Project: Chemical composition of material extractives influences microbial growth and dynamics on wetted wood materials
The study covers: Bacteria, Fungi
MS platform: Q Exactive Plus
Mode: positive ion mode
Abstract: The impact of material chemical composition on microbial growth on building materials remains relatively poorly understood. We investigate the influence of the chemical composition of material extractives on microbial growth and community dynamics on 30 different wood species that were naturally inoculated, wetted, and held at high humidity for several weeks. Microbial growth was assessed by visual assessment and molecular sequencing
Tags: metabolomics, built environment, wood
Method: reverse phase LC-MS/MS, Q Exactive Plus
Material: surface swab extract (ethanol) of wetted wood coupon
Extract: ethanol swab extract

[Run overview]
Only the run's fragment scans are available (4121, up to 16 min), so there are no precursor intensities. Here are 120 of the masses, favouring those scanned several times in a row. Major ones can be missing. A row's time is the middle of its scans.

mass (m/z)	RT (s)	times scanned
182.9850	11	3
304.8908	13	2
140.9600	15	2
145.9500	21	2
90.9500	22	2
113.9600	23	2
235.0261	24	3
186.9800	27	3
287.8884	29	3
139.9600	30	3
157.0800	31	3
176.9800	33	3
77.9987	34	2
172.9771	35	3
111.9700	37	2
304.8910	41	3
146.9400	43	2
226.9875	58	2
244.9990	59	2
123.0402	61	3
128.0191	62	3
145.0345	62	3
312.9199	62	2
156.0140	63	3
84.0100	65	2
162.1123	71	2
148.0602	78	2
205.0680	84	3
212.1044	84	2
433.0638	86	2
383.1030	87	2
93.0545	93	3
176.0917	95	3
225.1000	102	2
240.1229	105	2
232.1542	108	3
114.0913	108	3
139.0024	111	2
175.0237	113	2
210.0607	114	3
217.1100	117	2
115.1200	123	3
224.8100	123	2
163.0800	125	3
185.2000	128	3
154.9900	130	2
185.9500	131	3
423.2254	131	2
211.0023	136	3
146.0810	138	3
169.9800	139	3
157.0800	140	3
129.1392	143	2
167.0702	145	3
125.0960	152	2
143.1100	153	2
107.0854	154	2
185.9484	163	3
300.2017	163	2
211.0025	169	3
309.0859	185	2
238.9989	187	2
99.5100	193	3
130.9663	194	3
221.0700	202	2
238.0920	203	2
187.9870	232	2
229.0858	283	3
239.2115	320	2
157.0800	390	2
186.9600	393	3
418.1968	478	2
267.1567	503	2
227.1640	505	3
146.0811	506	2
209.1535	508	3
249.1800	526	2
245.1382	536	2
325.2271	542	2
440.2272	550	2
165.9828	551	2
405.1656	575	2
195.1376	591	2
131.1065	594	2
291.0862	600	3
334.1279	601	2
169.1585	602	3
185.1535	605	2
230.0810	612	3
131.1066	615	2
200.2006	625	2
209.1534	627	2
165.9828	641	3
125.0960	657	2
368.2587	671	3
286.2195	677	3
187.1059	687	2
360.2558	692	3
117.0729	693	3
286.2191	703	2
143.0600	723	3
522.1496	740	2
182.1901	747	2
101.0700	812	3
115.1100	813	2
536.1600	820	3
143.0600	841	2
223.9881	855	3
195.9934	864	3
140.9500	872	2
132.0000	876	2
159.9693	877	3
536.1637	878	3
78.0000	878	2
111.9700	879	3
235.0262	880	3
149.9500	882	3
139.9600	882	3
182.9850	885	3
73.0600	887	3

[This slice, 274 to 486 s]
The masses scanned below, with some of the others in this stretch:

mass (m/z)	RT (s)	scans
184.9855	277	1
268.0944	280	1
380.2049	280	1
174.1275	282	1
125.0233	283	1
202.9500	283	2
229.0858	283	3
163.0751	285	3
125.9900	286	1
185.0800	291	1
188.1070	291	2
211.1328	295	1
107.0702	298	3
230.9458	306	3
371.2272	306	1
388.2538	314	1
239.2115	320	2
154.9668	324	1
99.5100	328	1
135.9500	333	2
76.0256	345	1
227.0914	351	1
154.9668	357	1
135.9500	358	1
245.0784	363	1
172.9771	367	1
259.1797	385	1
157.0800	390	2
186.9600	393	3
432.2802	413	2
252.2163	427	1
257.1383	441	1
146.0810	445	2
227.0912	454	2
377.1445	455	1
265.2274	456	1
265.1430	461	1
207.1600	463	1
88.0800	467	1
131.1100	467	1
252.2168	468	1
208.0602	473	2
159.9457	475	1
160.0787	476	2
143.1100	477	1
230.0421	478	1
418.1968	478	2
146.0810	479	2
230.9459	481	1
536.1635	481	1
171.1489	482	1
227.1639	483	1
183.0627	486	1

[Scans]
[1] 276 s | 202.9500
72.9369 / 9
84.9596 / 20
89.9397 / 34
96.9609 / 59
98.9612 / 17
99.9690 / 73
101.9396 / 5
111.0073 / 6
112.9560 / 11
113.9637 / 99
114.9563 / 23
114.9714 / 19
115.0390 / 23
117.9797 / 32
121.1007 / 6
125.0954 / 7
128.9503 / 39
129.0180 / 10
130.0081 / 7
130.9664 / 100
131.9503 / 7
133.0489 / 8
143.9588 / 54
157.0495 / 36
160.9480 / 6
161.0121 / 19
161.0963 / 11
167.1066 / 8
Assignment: Likely inorganic or metal-containing ion. Estimated probability 0.80.

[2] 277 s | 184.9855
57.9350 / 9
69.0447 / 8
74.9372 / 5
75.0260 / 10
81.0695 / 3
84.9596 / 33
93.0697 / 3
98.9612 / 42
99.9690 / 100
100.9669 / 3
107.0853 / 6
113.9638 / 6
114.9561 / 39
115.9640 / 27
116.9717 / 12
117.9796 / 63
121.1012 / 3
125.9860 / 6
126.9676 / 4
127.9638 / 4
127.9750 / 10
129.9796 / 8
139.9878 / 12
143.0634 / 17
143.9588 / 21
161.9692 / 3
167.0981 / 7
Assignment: Likely inorganic or metal-containing ion. Estimated probability 0.80.

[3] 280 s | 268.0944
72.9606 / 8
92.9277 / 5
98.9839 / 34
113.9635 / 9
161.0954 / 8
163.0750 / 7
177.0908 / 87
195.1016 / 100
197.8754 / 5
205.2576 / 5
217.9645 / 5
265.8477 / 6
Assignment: The ion is C14H15NNaO3+. Estimated probability 0.95. Class: Kavalactones. This ion alone may not settle the call.
Annotated peaks: 177.0908 C11H13O2+ | 163.0750 C10H11O2+ | 161.0954 C11H13O+

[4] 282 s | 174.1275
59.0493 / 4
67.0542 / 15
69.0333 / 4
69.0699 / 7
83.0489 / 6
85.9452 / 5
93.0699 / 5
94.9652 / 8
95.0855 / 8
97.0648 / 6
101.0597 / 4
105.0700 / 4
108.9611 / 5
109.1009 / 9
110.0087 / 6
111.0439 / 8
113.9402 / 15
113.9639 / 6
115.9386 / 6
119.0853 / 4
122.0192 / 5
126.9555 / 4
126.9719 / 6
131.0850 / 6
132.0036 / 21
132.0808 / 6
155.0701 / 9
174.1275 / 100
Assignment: Best ion formula, uncertain: C12H16N+.

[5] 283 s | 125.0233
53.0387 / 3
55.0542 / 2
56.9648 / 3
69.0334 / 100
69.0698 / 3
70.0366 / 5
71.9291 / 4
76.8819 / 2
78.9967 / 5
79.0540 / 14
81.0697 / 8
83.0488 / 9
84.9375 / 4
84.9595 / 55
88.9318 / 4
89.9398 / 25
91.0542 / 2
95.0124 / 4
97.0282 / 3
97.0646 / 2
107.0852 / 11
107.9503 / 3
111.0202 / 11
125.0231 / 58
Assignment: The ion is C6H5O3+. This scan alone may not settle the call.

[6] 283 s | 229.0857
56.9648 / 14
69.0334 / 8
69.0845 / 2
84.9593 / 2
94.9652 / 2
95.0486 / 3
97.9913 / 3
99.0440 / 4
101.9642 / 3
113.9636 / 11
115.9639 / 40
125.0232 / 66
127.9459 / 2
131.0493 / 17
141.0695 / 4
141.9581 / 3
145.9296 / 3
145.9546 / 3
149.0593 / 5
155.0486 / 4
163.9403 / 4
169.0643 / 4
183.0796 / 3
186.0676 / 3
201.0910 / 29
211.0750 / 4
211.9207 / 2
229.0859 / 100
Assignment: Tentatively Desmethoxyyangonin, COc1cc(C=Cc2ccccc2)oc(=O)c1 or a related isomer (C14H12O3, [M+H]+). Estimated probability 0.51.
Annotated peaks: 229.0859 C14H13O3+ (precursor) | 211.0750 C14H11O2+ | 201.0910 C13H13O2+ | 183.0796 C13H11O+ | 169.0643 C12H9O+ | 155.0486 C11H7O+ | 149.0593 C9H9O2+ | 141.0695 C11H9+ | 131.0493 C9H7O+ | 125.0232 C6H5O3+ | 99.0440 C5H7O2+ | 95.0486 C6H7O+ | 69.0334 C4H5O+
Structure candidates for C14H12O3 [M+H]+, most likely first: Desmethoxyyangonin, COc1cc(C=Cc2ccccc2)oc(=O)c1 (46%) | something else (54%)

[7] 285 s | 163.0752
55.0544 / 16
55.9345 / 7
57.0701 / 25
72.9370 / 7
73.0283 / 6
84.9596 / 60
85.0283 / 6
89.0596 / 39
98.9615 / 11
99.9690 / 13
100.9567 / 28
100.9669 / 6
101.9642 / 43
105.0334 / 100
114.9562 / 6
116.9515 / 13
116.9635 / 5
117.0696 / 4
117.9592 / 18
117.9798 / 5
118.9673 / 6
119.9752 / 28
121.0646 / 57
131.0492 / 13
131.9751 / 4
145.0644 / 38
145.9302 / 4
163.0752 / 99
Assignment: The ion is C10H11O2+. Possibly formed in the source.

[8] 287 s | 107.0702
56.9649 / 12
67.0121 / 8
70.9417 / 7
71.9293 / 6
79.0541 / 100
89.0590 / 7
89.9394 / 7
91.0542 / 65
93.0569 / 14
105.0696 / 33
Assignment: The ion is C4H11O3+. Some main peaks are unassigned, so the spectrum may be mixed.

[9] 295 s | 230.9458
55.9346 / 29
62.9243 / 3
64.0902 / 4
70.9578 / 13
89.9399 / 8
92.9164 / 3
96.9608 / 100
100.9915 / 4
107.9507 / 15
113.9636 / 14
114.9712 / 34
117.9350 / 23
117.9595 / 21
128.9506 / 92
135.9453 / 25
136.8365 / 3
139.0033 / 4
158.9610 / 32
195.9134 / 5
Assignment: Likely inorganic or metal-containing ion. Estimated probability 0.80.

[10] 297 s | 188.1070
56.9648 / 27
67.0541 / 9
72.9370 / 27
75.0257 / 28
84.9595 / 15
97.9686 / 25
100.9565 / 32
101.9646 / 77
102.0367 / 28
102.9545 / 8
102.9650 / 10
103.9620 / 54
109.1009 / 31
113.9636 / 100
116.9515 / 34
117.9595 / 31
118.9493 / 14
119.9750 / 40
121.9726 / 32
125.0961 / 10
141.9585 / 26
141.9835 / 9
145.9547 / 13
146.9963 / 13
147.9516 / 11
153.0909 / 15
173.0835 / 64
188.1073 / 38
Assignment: Not annotated.

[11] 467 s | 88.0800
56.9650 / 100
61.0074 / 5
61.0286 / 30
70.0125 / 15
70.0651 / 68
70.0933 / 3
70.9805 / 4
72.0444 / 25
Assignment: Not annotated.

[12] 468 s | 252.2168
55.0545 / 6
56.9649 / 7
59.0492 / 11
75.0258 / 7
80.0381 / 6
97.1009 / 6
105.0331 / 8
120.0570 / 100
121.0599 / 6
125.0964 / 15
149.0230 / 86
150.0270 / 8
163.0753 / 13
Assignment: Unknown.

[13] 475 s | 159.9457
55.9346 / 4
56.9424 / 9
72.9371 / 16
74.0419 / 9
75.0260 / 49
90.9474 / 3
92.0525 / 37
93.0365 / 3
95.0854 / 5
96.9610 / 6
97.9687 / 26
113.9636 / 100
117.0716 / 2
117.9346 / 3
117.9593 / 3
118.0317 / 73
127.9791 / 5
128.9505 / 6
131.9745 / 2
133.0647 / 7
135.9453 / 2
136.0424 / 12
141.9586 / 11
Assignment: Likely inorganic or metal-containing ion. Estimated probability 0.80.

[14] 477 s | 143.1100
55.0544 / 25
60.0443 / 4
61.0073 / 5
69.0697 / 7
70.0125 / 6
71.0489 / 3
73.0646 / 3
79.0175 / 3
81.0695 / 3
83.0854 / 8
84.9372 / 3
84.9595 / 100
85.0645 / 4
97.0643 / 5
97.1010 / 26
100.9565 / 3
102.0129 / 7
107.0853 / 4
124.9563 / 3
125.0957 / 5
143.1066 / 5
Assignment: No confident match or formula.

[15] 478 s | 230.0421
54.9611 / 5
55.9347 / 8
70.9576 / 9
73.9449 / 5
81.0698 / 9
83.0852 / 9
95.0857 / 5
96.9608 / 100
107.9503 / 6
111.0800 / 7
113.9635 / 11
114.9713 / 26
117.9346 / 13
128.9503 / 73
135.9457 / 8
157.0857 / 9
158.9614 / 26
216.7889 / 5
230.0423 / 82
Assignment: The ion is C10H9NNaO4+. This ion alone may not settle the call. Some main peaks are unassigned, so the spectrum may be mixed.

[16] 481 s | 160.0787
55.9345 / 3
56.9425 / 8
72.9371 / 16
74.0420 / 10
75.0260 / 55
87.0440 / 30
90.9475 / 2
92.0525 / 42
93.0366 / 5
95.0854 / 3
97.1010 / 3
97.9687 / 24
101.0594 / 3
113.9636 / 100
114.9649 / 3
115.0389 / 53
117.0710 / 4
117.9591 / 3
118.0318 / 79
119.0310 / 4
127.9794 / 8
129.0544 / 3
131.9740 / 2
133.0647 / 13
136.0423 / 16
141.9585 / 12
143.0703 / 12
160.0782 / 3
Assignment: Precursor loses C3H6 to 118.0318.

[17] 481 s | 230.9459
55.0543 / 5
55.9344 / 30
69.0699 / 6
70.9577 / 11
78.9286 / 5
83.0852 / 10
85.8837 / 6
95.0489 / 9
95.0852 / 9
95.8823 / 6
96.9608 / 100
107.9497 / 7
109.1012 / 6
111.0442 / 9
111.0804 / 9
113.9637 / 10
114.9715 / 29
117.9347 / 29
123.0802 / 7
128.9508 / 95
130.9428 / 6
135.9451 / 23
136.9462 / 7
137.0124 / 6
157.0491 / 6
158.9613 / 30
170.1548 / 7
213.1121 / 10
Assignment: Likely inorganic or metal-containing ion. Estimated probability 0.80.

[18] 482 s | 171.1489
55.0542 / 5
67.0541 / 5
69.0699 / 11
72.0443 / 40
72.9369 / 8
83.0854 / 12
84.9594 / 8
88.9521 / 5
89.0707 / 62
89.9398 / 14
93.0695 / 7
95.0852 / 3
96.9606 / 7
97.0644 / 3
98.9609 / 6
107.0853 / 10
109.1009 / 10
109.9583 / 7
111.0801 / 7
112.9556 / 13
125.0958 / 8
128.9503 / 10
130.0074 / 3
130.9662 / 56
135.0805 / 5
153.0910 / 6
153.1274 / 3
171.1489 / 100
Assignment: Tentatively 3-Cyclohexyl-1,1-dimethylurea, CN(C)C(=O)NC1CCCCC1 or a related isomer (C9H18N2O, [M+H]+). Estimated probability 0.55.
Annotated peaks: 171.1489 C9H19N2O+ (precursor) | 125.0958 C8H13O+ | 111.0801 C7H11O+ | 109.1009 C8H13+ | 107.0853 C8H11+ | 97.0644 C6H9O+ | 95.0852 C7H11+ | 93.0695 C7H9+ | 89.0707 C3H9N2O+ | 83.0854 C6H11+ | 72.0443 C3H6NO+ | 69.0699 C5H9+ | 67.0541 C5H7+ | 55.0542 C4H7+
Structure candidates for C9H18N2O [M+H]+, most likely first: 3-Cyclohexyl-1,1-dimethylurea, CN(C)C(=O)NC1CCCCC1 (21%) | something else (79%)

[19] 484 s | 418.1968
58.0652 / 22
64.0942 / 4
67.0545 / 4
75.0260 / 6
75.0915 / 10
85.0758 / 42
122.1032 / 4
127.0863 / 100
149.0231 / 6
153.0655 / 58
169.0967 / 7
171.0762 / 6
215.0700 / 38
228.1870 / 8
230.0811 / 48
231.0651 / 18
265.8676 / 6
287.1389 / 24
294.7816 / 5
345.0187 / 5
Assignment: Formula candidates: C21H28N3O6+, score 0.12. Low-mass fragments fit 85.0758 C4H9N2+, 75.0915 C3H11N2+, 58.0652 C3H8N+.

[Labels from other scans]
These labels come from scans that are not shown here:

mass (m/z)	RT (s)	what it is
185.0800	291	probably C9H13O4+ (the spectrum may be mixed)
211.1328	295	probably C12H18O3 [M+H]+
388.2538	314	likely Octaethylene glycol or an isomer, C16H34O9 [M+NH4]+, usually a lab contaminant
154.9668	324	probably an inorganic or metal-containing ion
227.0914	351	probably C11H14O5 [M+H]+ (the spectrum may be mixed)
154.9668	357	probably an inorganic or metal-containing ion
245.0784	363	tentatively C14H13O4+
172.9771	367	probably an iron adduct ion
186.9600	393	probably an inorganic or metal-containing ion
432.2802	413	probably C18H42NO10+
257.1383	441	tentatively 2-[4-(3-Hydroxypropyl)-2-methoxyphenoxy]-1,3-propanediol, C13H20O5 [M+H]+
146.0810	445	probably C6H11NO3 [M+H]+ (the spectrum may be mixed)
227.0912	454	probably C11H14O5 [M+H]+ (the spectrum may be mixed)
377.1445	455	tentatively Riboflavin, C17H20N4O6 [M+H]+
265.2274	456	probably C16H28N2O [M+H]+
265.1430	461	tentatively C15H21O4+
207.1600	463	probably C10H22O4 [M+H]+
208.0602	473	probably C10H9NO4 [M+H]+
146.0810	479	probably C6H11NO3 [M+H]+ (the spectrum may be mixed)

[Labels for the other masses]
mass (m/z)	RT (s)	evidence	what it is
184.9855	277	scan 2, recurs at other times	probably an inorganic or metal-containing ion (perhaps background, or a peak's tail)
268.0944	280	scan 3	probably C14H15NNaO3+
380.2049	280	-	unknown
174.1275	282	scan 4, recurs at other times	tentatively C12H16N+ (perhaps background, or a peak's tail)
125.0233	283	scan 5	probably C6H5O3+
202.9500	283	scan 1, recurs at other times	probably an inorganic or metal-containing ion (perhaps background, or a peak's tail)
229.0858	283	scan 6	tentatively Desmethoxyyangonin or an isomer, C14H12O3 [M+H]+
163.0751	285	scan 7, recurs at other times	probably C10H11O2+ (perhaps background, or a peak's tail)
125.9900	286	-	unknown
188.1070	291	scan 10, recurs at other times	unknown (perhaps background, or a peak's tail)
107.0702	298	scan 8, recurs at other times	probably C4H11O3+ (the spectrum may be mixed) (perhaps background, or a peak's tail)
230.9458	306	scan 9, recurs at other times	probably an inorganic or metal-containing ion (perhaps background, or a peak's tail)
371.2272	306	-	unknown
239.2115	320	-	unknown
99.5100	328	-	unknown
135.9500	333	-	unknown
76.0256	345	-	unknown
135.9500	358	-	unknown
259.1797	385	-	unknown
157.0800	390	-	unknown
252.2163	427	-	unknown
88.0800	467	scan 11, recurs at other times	unknown (perhaps background, or a peak's tail)
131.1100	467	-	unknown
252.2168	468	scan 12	unknown
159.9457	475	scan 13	probably an inorganic or metal-containing ion
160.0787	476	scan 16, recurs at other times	unknown (perhaps background, or a peak's tail)
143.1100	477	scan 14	unknown
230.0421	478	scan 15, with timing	probably [M+Na]+ of the molecule that gives 208.0602 (C10H9NO4)
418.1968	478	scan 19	unknown
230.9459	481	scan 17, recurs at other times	probably an inorganic or metal-containing ion (perhaps background, or a peak's tail)
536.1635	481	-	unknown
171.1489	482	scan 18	tentatively 3-Cyclohexyl-1,1-dimethylurea or an isomer, C9H18N2O [M+H]+
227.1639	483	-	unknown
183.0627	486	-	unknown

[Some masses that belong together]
- At 473 s, 2 masses probably come from one molecule, C10H9NO4: 208.0602 [M+H]+ and 230.0421 [M+Na]+.